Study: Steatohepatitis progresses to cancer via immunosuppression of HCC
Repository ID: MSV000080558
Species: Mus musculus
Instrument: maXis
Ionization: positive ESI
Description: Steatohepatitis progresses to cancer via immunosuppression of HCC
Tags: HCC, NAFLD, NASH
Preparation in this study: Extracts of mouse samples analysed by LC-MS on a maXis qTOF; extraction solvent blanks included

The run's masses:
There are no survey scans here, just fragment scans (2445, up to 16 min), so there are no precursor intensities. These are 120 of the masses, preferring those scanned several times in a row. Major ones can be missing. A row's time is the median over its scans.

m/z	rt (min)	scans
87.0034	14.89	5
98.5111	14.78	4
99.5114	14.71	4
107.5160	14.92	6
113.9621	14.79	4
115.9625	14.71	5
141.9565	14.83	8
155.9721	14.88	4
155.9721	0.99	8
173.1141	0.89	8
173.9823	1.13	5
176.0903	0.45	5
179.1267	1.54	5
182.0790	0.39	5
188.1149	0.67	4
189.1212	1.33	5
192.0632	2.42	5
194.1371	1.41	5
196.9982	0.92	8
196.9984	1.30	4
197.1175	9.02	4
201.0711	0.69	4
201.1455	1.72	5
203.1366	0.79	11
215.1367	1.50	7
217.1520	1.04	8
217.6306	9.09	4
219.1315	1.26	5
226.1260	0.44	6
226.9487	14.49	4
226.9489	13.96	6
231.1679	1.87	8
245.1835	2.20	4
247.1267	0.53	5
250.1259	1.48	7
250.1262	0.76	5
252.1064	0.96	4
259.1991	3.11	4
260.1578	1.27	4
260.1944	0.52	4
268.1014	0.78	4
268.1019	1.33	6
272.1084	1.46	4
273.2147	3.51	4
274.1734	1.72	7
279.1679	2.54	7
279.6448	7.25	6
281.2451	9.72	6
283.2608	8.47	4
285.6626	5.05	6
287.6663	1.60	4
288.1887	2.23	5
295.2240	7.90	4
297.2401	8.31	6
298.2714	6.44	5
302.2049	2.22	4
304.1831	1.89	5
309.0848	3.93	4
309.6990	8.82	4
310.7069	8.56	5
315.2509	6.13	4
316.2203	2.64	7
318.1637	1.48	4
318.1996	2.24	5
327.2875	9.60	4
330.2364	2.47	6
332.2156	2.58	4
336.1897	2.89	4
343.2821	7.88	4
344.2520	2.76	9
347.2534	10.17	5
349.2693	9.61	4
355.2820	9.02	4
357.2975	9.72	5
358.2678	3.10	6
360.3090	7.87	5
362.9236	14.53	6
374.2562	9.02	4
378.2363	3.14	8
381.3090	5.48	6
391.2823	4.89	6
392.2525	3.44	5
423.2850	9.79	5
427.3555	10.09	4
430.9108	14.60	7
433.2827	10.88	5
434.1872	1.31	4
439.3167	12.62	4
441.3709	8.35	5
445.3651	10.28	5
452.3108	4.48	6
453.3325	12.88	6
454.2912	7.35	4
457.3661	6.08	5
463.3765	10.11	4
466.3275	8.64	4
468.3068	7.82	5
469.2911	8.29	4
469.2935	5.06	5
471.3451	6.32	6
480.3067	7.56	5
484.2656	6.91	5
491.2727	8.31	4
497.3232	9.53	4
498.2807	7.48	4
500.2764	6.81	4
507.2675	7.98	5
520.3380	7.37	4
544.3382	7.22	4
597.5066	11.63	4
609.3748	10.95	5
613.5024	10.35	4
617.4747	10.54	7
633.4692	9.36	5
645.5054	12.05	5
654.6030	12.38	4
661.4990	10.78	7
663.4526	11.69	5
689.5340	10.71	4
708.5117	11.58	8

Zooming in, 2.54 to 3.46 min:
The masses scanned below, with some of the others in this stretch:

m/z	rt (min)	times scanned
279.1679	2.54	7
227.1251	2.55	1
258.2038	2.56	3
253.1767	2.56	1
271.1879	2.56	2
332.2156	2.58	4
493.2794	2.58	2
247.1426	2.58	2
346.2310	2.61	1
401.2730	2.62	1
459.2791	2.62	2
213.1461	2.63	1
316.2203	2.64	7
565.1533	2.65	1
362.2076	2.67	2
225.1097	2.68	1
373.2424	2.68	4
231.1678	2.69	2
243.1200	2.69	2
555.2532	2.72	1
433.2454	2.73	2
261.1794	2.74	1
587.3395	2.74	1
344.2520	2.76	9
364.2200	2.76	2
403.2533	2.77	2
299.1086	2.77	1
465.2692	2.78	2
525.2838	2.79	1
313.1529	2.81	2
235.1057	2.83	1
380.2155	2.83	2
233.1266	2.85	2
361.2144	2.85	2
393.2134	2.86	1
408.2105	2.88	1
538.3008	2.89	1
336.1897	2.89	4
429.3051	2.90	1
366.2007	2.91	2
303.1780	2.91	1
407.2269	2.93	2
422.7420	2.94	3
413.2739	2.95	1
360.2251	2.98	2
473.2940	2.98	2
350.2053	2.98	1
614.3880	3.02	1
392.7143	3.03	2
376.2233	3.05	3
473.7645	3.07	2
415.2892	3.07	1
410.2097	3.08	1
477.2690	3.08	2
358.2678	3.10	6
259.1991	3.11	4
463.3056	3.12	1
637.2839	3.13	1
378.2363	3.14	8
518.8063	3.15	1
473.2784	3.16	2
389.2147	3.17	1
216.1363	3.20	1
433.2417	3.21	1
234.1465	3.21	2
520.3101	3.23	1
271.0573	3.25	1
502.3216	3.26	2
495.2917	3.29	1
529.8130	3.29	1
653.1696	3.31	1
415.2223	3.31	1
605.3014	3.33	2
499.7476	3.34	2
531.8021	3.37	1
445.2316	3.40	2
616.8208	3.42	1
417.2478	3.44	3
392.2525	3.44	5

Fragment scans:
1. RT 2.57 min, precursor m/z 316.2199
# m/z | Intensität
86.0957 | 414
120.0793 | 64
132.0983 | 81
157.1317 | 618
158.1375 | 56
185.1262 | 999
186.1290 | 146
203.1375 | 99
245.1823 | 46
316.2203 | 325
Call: Likely formula C15H29N3O4 ([M+H]+, ion C15H30N3O4+).
Structure candidates for C15H29N3O4 [M+H]+, most likely first:
- 6% Ala-Leu-Leu, CC(C)CC(NC(=O)C(CC(C)C)NC(=O)C(C)N)C(=O)O
- 4% Ala-Ile-Ile, CCC(C)C(NC(=O)C(NC(=O)C(C)N)C(C)CC)C(=O)O
- 3% Ala-Leu-Ile, CCC(C)C(NC(=O)C(CC(C)C)NC(=O)C(C)N)C(=O)O
- 3% Ala-Ile-Leu, CCC(C)C(NC(=O)C(C)N)C(=O)NC(CC(C)C)C(=O)O
- 84% not listed
Fragment ions:
- 316.2203 C15H30N3O4+ (precursor)
- 245.1823 C12H25N2O3+
- 203.1375 C9H19N2O3+
- 185.1262 C9H17N2O2+
- 157.1317 C8H17N2O+
- 120.0793 C8H10N+
- 86.0957 C5H12N+

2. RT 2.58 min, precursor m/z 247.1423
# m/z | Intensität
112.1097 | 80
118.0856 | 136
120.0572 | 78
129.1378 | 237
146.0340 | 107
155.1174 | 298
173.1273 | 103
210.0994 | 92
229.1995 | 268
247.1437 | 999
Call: Fragments with one fitting formula: 155.1174 C8H15N2O+, 129.1378 C7H17N2+, 118.0856 C5H12NO2+, 112.1097 C7H14N+.

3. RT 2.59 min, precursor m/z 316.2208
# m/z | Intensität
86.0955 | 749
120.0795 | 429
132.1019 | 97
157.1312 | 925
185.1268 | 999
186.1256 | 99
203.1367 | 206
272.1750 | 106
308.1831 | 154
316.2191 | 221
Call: Likely formula C15H29N3O4 ([M+H]+, ion C15H30N3O4+).
Fragment ions:
- 316.2191 C15H30N3O4+ (precursor)
- 203.1367 C9H19N2O3+
- 186.1256 C13H16N+
- 185.1268 C9H17N2O2+
- 157.1312 C8H17N2O+
- 132.1019 C6H14NO2+
- 120.0795 C8H10N+
- 86.0955 C5H12N+

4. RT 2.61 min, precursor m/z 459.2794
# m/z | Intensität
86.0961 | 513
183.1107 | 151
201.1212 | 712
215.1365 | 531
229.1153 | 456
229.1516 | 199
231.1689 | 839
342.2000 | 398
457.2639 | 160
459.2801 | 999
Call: Likely formula C21H38N4O7 ([M+H]+, ion C21H39N4O7+).
Fragment ions:
- 459.2801 C21H39N4O7+ (precursor)
- 342.2000 C16H28N3O5+
- 231.1689 C11H23N2O3+
- 229.1516 C11H21N2O3+
- 229.1153 C10H17N2O4+
- 215.1365 C10H19N2O3+
- 201.1212 C9H17N2O3+
- 183.1107 C9H15N2O2+
- 86.0961 C5H12N+

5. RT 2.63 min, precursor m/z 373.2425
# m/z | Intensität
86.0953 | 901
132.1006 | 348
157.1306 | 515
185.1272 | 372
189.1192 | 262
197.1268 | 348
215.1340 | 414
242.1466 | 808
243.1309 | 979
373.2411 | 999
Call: Likely formula C17H32N4O5 ([M+H]+, ion C17H33N4O5+).
Fragment ions:
- 373.2411 C17H33N4O5+ (precursor)
- 243.1309 C11H19N2O4+
- 242.1466 C11H20N3O3+
- 197.1268 C10H17N2O2+
- 185.1272 C9H17N2O2+
- 132.1006 C6H14NO2+
- 86.0953 C5H12N+

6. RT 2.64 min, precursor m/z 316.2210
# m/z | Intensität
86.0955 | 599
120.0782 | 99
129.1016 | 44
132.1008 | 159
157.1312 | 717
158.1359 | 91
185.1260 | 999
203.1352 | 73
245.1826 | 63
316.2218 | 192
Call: Likely formula C15H29N3O4 ([M+H]+, ion C15H30N3O4+).
Fragment ions:
- 316.2218 C15H30N3O4+ (precursor)
- 245.1826 C12H25N2O3+
- 185.1260 C9H17N2O2+
- 157.1312 C8H17N2O+
- 132.1008 C6H14NO2+
- 129.1016 C6H13N2O+
- 86.0955 C5H12N+

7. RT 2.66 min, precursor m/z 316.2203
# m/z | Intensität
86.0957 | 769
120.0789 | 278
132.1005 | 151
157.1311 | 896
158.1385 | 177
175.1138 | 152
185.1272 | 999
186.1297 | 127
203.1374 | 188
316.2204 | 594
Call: Likely formula C15H29N3O4 ([M+H]+, ion C15H30N3O4+).
Fragment ions:
- 316.2204 C15H30N3O4+ (precursor)
- 203.1374 C9H19N2O3+
- 185.1272 C9H17N2O2+
- 157.1311 C8H17N2O+
- 132.1005 C6H14NO2+
- 120.0789 C8H10N+
- 86.0957 C5H12N+

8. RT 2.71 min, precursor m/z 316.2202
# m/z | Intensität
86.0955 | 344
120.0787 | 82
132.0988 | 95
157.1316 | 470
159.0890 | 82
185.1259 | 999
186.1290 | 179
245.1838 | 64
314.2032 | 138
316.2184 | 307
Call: Likely formula C15H29N3O4 ([M+H]+, ion C15H30N3O4+).
Structure candidates for C15H29N3O4 [M+H]+, most likely first:
- 6% Ala-Leu-Leu, CC(C)CC(NC(=O)C(CC(C)C)NC(=O)C(C)N)C(=O)O
- 4% Ala-Ile-Ile, CCC(C)C(NC(=O)C(NC(=O)C(C)N)C(C)CC)C(=O)O
- 3% Ala-Leu-Ile, CCC(C)C(NC(=O)C(CC(C)C)NC(=O)C(C)N)C(=O)O
- 3% Ala-Ile-Leu, CCC(C)C(NC(=O)C(C)N)C(=O)NC(CC(C)C)C(=O)O
- 84% not listed
Fragment ions:
- 316.2184 C15H30N3O4+ (precursor)
- 245.1838 C12H25N2O3+
- 185.1259 C9H17N2O2+
- 159.0890 C10H11N2+
- 157.1316 C8H17N2O+
- 120.0787 C8H10N+
- 86.0955 C5H12N+

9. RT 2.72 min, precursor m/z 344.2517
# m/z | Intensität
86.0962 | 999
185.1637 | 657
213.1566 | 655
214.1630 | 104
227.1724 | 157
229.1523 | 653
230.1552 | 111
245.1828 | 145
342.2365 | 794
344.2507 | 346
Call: Likely formula C17H33N3O4 ([M+H]+, ion C17H34N3O4+).
Fragment ions:
- 344.2507 C17H34N3O4+ (precursor)
- 245.1828 C12H25N2O3+
- 229.1523 C11H21N2O3+
- 227.1724 C12H23N2O2+
- 213.1566 C11H21N2O2+
- 185.1637 C10H21N2O+
- 86.0962 C5H12N+

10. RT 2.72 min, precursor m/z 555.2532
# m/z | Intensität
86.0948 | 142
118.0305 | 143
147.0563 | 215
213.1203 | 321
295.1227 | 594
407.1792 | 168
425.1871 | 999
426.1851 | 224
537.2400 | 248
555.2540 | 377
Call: Precursor loses H2O to 537.2400. Fragments with one fitting formula: 86.0948 C5H12N+. Formula candidates: C27H43N2O6S2+ 0.10.

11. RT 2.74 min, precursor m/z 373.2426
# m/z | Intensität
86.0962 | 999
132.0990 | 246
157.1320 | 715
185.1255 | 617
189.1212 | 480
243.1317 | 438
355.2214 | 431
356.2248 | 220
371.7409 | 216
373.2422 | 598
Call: Likely formula C17H32N4O5 ([M+H]+, ion C17H33N4O5+).
Fragment ions:
- 373.2422 C17H33N4O5+ (precursor)
- 243.1317 C11H19N2O4+
- 189.1212 C8H17N2O3+
- 185.1255 C9H17N2O2+
- 157.1320 C8H17N2O+
- 86.0962 C5H12N+

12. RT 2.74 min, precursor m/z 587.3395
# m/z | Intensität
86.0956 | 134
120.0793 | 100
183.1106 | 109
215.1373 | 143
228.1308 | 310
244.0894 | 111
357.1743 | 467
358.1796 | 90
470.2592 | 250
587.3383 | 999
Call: Likely formula C26H46N6O9 ([M+H]+, ion C26H47N6O9+).
Fragment ions:
- 587.3383 C26H47N6O9+ (precursor)
- 357.1743 C15H25N4O6+
- 244.0894 C9H14N3O5+
- 215.1373 C10H19N2O3+
- 183.1106 C9H15N2O2+
- 120.0793 C8H10N+
- 86.0956 C5H12N+

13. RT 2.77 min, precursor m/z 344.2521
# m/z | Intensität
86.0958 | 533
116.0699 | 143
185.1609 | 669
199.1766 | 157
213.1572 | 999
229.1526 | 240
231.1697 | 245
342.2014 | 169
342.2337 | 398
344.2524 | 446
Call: Likely formula C17H33N3O4 ([M+H]+, ion C17H34N3O4+).
Fragment ions:
- 344.2524 C17H34N3O4+ (precursor)
- 231.1697 C11H23N2O3+
- 229.1526 C11H21N2O3+
- 213.1572 C11H21N2O2+
- 116.0699 C5H10NO2+
- 86.0958 C5H12N+

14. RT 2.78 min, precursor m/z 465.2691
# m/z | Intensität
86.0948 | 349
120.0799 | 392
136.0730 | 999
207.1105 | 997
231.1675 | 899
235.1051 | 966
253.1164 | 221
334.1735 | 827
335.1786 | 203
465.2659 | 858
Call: Likely formula C23H36N4O6 ([M+H]+, ion C23H37N4O6+).
Fragment ions:
- 465.2659 C23H37N4O6+ (precursor)
- 334.1735 C17H24N3O4+
- 253.1164 C12H17N2O4+
- 235.1051 C12H15N2O3+
- 231.1675 C11H23N2O3+
- 207.1105 C11H15N2O2+
- 120.0799 C8H10N+
- 86.0948 C5H12N+

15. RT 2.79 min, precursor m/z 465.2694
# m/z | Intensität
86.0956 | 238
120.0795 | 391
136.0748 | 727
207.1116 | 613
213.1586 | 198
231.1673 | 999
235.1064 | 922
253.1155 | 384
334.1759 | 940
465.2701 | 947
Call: Likely formula C23H36N4O6 ([M+H]+, ion C23H37N4O6+).
Fragment ions:
- 465.2701 C23H37N4O6+ (precursor)
- 334.1759 C22H24NO2+
- 253.1155 C12H17N2O4+
- 235.1064 C12H15N2O3+
- 231.1673 C11H23N2O3+
- 213.1586 C11H21N2O2+
- 207.1116 C11H15N2O2+
- 136.0748 C8H10NO+
- 120.0795 C8H10N+
- 86.0956 C5H12N+

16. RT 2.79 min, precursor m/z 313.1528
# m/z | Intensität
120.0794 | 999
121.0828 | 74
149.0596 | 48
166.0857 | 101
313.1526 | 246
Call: Phe-Phe, NC(Cc1ccccc1)C(=O)NC(Cc1ccccc1)C(=O)O or a close isomer (C18H20N2O3, [M+H]+). Likely class: Carboxylic acids and derivatives.
Fragment ions:
- 313.1526 C18H21N2O3+ (precursor)
- 166.0857 C9H12NO2+
- 149.0596 C9H9O2+
- 120.0794 C8H10N+

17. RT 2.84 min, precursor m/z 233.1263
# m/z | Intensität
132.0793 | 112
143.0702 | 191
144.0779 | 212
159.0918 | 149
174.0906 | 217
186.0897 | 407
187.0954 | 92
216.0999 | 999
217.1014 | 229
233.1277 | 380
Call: Likely formula C13H16N2O2 ([M+H]+, ion C13H17N2O2+).
Structure candidates for C13H16N2O2 [M+H]+, most likely first:
- 48% Tryptophan ethyl ester, CCOC(=O)C(N)Cc1c[nH]c2ccccc12
- 52% not listed
Fragment ions:
- 233.1277 C13H17N2O2+ (precursor)
- 216.0999 C13H14NO2+
- 186.0897 C12H12NO+
- 174.0906 C11H12NO+
- 132.0793 C9H10N+

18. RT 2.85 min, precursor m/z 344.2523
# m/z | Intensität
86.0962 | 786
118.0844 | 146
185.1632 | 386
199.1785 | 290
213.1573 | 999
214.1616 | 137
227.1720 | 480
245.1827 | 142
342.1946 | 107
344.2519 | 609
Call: Likely formula C17H33N3O4 ([M+H]+, ion C17H34N3O4+).
Fragment ions:
- 344.2519 C17H34N3O4+ (precursor)
- 245.1827 C12H25N2O3+
- 227.1720 C12H23N2O2+
- 213.1573 C11H21N2O2+
- 199.1785 C11H23N2O+
- 185.1632 C10H21N2O+
- 118.0844 C5H12NO2+
- 86.0962 C5H12N+

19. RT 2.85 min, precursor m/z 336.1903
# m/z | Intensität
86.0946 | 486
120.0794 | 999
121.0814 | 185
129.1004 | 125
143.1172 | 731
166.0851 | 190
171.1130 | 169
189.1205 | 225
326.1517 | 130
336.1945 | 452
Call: Likely formula C17H25N3O4 ([M+H]+, ion C17H26N3O4+).
Structure candidates for C17H25N3O4 [M+H]+, most likely first:
- 21% Gly-Leu-Phe, CC(C)CC(NC(=O)CN)C(=O)NC(Cc1ccccc1)C(=O)O
- 10% Val-Ala-Phe, CC(NC(=O)C(N)C(C)C)C(=O)NC(Cc1ccccc1)C(=O)O
- 7% Leu-Gly-Phe, CC(C)CC(N)C(=O)NCC(=O)NC(Cc1ccccc1)C(=O)O
- 62% not listed
Fragment ions:
- 189.1205 C8H17N2O3+
- 166.0851 C9H12NO2+
- 143.1172 C7H15N2O+
- 129.1004 C6H13N2O+
- 120.0794 C8H10N+
- 86.0946 C5H12N+

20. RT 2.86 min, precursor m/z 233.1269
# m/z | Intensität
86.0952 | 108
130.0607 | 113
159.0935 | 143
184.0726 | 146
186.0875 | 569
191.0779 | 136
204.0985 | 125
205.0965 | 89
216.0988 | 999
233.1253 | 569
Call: Ion formula C13H17N2O2+; adduct and structure open.
Structure candidates for C13H16N2O2 [M+H]+, most likely first:
- 19% Tryptophan ethyl ester, CCOC(=O)C(N)Cc1c[nH]c2ccccc12
- 81% not listed
Fragment ions:
- 233.1253 C13H17N2O2+ (precursor)
- 216.0988 C13H14NO2+
- 205.0965 C11H13N2O2+
- 204.0985 C12H14NO2+
- 86.0952 C5H12N+

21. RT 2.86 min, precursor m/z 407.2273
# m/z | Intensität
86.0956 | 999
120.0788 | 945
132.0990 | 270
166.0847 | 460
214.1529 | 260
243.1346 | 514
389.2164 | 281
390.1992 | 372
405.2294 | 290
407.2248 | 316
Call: Likely formula C20H30N4O5 ([M+H]+, ion C20H31N4O5+). Likely class: Polypeptides.
Fragment ions:
- 407.2248 C20H31N4O5+ (precursor)
- 390.1992 C20H28N3O5+
- 389.2164 C20H29N4O4+
- 243.1346 C16H19O2+
- 214.1529 C10H20N3O2+
- 166.0847 C9H12NO2+
- 120.0788 C8H10N+
- 86.0956 C5H12N+

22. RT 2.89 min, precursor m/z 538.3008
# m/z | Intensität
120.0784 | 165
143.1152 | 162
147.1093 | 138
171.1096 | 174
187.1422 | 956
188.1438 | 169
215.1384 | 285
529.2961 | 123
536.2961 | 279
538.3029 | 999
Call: No confident match or formula.

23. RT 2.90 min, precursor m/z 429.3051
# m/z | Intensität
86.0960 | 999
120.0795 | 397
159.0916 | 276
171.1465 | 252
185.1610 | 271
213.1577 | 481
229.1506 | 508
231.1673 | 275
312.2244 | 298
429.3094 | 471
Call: Fragments with one fitting formula: 120.0795 C8H10N+, 86.0960 C5H12N+.

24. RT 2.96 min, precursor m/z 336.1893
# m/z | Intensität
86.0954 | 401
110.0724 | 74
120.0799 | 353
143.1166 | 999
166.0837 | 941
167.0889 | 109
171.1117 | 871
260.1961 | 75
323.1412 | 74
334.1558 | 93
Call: Likely formula C17H25N3O4 ([M+H]+, ion C17H26N3O4+).
Structure candidates for C17H25N3O4 [M+H]+, most likely first:
- 30% Gly-Leu-Phe, CC(C)CC(NC(=O)CN)C(=O)NC(Cc1ccccc1)C(=O)O
- 7% Gly-Ile-Phe, CCC(C)C(NC(=O)CN)C(=O)NC(Cc1ccccc1)C(=O)O
- 63% not listed
Fragment ions:
- 171.1117 C8H15N2O2+
- 166.0837 C9H12NO2+
- 143.1166 C7H15N2O+
- 120.0799 C8H10N+
- 86.0954 C5H12N+

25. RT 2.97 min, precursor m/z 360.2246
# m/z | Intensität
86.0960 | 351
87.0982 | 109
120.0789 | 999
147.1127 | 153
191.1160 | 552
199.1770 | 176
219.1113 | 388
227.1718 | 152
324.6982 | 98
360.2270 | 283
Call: Fragments with one fitting formula: 86.0960 C5H12N+.

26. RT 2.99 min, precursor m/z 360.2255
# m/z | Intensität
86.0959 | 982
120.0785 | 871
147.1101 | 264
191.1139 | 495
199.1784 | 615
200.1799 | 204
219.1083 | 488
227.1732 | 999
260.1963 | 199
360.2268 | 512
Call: Ion formula C20H30N3O3+; adduct and structure open. Another ion of the same compound would help confirm this.
Fragment ions:
- 360.2268 C20H30N3O3+ (precursor)
- 227.1732 C12H23N2O2+
- 199.1784 C11H23N2O+
- 147.1101 C6H15N2O2+
- 120.0785 C8H10N+
- 86.0959 C5H12N+

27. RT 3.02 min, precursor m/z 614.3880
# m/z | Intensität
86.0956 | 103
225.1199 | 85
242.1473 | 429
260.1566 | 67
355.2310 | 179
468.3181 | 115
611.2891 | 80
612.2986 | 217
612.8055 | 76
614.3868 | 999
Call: Fragments with one fitting formula: 86.0956 C5H12N+.

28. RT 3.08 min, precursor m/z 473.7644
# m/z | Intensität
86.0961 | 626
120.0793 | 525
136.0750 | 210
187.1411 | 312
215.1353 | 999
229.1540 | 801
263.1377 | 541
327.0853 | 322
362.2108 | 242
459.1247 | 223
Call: Fragments with one fitting formula: 120.0793 C8H10N+, 86.0961 C5H12N+.

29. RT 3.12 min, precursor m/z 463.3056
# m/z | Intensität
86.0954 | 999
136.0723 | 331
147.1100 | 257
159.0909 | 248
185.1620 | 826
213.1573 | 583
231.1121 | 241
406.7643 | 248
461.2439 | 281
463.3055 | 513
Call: Fragments with one fitting formula: 86.0954 C5H12N+.

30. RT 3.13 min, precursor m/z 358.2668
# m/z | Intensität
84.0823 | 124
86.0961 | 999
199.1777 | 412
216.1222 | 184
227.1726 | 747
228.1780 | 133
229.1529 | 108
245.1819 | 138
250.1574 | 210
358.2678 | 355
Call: Likely formula C18H35N3O4 ([M+H]+, ion C18H36N3O4+).
Structure candidates for C18H35N3O4 [M+H]+, most likely first:
- 14% Leu-leu-leu, CC(C)CC(N)C(=O)NC(CC(C)C)C(=O)NC(CC(C)C)C(=O)O
- 4% Ile-Ile-Ile, CCC(C)C(N)C(=O)NC(C(=O)NC(C(=O)O)C(C)CC)C(C)CC
- 3% Ile-Leu-Leu, CCC(C)C(N)C(=O)NC(CC(C)C)C(=O)NC(CC(C)C)C(=O)O
- 3% Leu-Ile-Leu, CCC(C)C(NC(=O)C(N)CC(C)C)C(=O)NC(CC(C)C)C(=O)O
- 76% not listed
Fragment ions:
- 358.2678 C18H36N3O4+ (precursor)
- 245.1819 C12H25N2O3+
- 229.1529 C11H21N2O3+
- 227.1726 C12H23N2O2+
- 216.1222 C10H18NO4+
- 199.1777 C11H23N2O+
- 86.0961 C5H12N+

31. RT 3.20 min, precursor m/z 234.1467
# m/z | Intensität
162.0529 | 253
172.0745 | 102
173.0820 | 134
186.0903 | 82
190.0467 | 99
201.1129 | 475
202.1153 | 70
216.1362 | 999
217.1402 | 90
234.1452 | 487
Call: Ion formula C14H20NO2+; adduct and structure open. Likely class: Indoles and derivatives.
Fragment ions:
- 234.1452 C14H20NO2+ (precursor)
- 216.1362 C14H18NO+
- 186.0903 C12H12NO+
- 172.0745 C11H10NO+
- 162.0529 C9H8NO2+

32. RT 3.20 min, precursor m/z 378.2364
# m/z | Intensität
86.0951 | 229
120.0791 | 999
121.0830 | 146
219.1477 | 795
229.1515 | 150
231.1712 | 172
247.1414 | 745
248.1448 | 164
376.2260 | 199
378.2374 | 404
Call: Likely formula C20H31N3O4 ([M+H]+, ion C20H32N3O4+).
Structure candidates for C20H31N3O4 [M+H]+, most likely first:
- 26% Phe-Val-Leu, CC(C)CC(NC(=O)C(NC(=O)C(N)Cc1ccccc1)C(C)C)C(=O)O
- 9% Phe-Val-Ile, CCC(C)C(NC(=O)C(NC(=O)C(N)Cc1ccccc1)C(C)C)C(=O)O
- 3% Val-Phe-Leu, CC(C)CC(NC(=O)C(Cc1ccccc1)NC(=O)C(N)C(C)C)C(=O)O
- 62% not listed
Fragment ions:
- 378.2374 C20H32N3O4+ (precursor)
- 247.1414 C14H19N2O2+
- 231.1712 C16H23O+
- 229.1515 C11H21N2O3+
- 219.1477 C13H19N2O+
- 120.0791 C8H10N+
- 86.0951 C5H12N+

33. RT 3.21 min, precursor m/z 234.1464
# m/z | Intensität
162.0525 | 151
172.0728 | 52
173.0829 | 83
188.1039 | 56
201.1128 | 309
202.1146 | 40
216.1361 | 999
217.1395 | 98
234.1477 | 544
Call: Ion formula C14H20NO2+; adduct and structure open. Likely class: Indoles and derivatives.
Fragment ions:
- 234.1477 C14H20NO2+ (precursor)
- 216.1361 C14H18NO+
- 188.1039 C12H14NO+
- 172.0728 C11H10NO+
- 162.0525 C9H8NO2+

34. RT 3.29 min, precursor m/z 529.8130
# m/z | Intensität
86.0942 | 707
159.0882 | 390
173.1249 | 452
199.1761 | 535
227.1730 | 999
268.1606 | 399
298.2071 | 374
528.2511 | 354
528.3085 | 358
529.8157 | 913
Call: Unassigned.

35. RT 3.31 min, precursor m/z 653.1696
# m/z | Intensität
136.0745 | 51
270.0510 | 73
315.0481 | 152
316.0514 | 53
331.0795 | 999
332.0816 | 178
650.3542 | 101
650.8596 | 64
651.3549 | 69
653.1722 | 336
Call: Ion formula C29H33O17+; adduct and structure open. Likely class: Flavonoids.
Fragment ions:
- 653.1722 C29H33O17+ (precursor)
- 331.0795 C17H15O7+
- 315.0481 C16H11O7+

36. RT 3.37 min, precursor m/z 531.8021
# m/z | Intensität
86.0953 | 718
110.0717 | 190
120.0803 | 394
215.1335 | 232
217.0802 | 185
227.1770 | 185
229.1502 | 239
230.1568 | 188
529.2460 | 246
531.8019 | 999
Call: Fragments with one fitting formula: 120.0803 C8H10N+, 86.0953 C5H12N+.

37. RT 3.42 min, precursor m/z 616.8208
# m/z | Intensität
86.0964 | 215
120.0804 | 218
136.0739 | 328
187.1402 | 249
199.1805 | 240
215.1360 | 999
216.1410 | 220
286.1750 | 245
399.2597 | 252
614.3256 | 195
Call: Fragments with one fitting formula: 120.0804 C8H10N+, 86.0964 C5H12N+.

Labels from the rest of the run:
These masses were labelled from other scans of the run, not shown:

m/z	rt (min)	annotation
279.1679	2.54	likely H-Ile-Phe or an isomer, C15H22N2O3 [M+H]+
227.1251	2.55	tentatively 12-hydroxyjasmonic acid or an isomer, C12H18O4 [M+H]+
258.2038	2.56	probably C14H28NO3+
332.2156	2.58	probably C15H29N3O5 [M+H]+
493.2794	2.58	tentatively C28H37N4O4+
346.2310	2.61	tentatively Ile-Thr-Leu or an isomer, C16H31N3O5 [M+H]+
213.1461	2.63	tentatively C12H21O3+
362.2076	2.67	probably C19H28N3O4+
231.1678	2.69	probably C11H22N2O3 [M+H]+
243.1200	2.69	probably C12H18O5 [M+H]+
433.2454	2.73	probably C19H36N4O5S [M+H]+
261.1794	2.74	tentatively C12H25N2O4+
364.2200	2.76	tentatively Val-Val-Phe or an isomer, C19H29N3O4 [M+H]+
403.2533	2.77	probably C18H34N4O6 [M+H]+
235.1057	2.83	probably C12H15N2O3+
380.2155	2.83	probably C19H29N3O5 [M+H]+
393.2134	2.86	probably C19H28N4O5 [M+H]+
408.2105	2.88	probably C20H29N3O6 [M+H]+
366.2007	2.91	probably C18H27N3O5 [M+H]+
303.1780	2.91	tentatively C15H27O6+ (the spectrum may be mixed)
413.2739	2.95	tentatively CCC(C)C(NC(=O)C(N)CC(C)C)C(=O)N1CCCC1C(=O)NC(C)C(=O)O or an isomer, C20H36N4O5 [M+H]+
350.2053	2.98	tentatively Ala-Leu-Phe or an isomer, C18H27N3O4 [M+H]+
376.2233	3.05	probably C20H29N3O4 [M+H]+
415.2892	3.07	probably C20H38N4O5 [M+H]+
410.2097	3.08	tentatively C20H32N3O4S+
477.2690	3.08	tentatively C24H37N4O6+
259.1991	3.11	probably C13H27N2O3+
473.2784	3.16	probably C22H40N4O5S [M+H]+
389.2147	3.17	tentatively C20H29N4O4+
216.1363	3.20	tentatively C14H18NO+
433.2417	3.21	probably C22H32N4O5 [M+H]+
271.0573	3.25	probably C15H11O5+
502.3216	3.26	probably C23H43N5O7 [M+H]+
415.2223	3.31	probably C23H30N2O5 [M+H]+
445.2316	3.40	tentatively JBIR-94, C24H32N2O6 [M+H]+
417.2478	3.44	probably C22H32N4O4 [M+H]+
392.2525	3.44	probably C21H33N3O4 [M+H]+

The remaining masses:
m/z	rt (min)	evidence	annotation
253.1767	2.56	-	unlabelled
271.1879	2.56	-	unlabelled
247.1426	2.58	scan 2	unlabelled
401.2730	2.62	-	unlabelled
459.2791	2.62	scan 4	probably C21H38N4O7 [M+H]+
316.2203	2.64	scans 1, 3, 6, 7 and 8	probably C15H29N3O4 [M+H]+
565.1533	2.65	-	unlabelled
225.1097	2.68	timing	probably [M+H-H2O]+ of the molecule that gives 243.1200 (C12H18O5)
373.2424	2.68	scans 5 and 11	probably C17H32N4O5 [M+H]+
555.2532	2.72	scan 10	unlabelled
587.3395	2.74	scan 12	probably C26H46N6O9 [M+H]+
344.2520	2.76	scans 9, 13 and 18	probably C17H33N3O4 [M+H]+
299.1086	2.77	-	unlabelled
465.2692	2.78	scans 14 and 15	probably C23H36N4O6 [M+H]+
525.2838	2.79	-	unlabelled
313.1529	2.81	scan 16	Phe-Phe or an isomer, C18H20N2O3 [M+H]+
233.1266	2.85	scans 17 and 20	probably C13H16N2O2 [M+H]+
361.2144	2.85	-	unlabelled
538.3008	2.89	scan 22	unlabelled
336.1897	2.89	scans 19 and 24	probably C17H25N3O4 [M+H]+
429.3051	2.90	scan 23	unlabelled
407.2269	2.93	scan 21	probably C20H30N4O5 [M+H]+
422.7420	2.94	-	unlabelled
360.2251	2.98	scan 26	probably C20H30N3O3+
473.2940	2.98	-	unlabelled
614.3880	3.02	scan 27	unlabelled
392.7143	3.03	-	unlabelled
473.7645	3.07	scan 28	unlabelled
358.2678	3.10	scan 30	probably C18H35N3O4 [M+H]+
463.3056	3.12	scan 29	unlabelled
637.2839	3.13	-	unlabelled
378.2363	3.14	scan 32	probably C20H31N3O4 [M+H]+
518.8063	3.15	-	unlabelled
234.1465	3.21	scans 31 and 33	C14H20NO2+
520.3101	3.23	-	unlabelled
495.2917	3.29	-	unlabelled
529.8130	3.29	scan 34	unlabelled
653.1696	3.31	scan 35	C29H33O17+
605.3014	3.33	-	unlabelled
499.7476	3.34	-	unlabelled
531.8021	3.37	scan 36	unlabelled
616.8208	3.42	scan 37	unlabelled

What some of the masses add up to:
- At 2.69 min, 2 masses probably come from one molecule, C12H18O5: 243.1200 [M+H]+ and 225.1097 [M+H-H2O]+.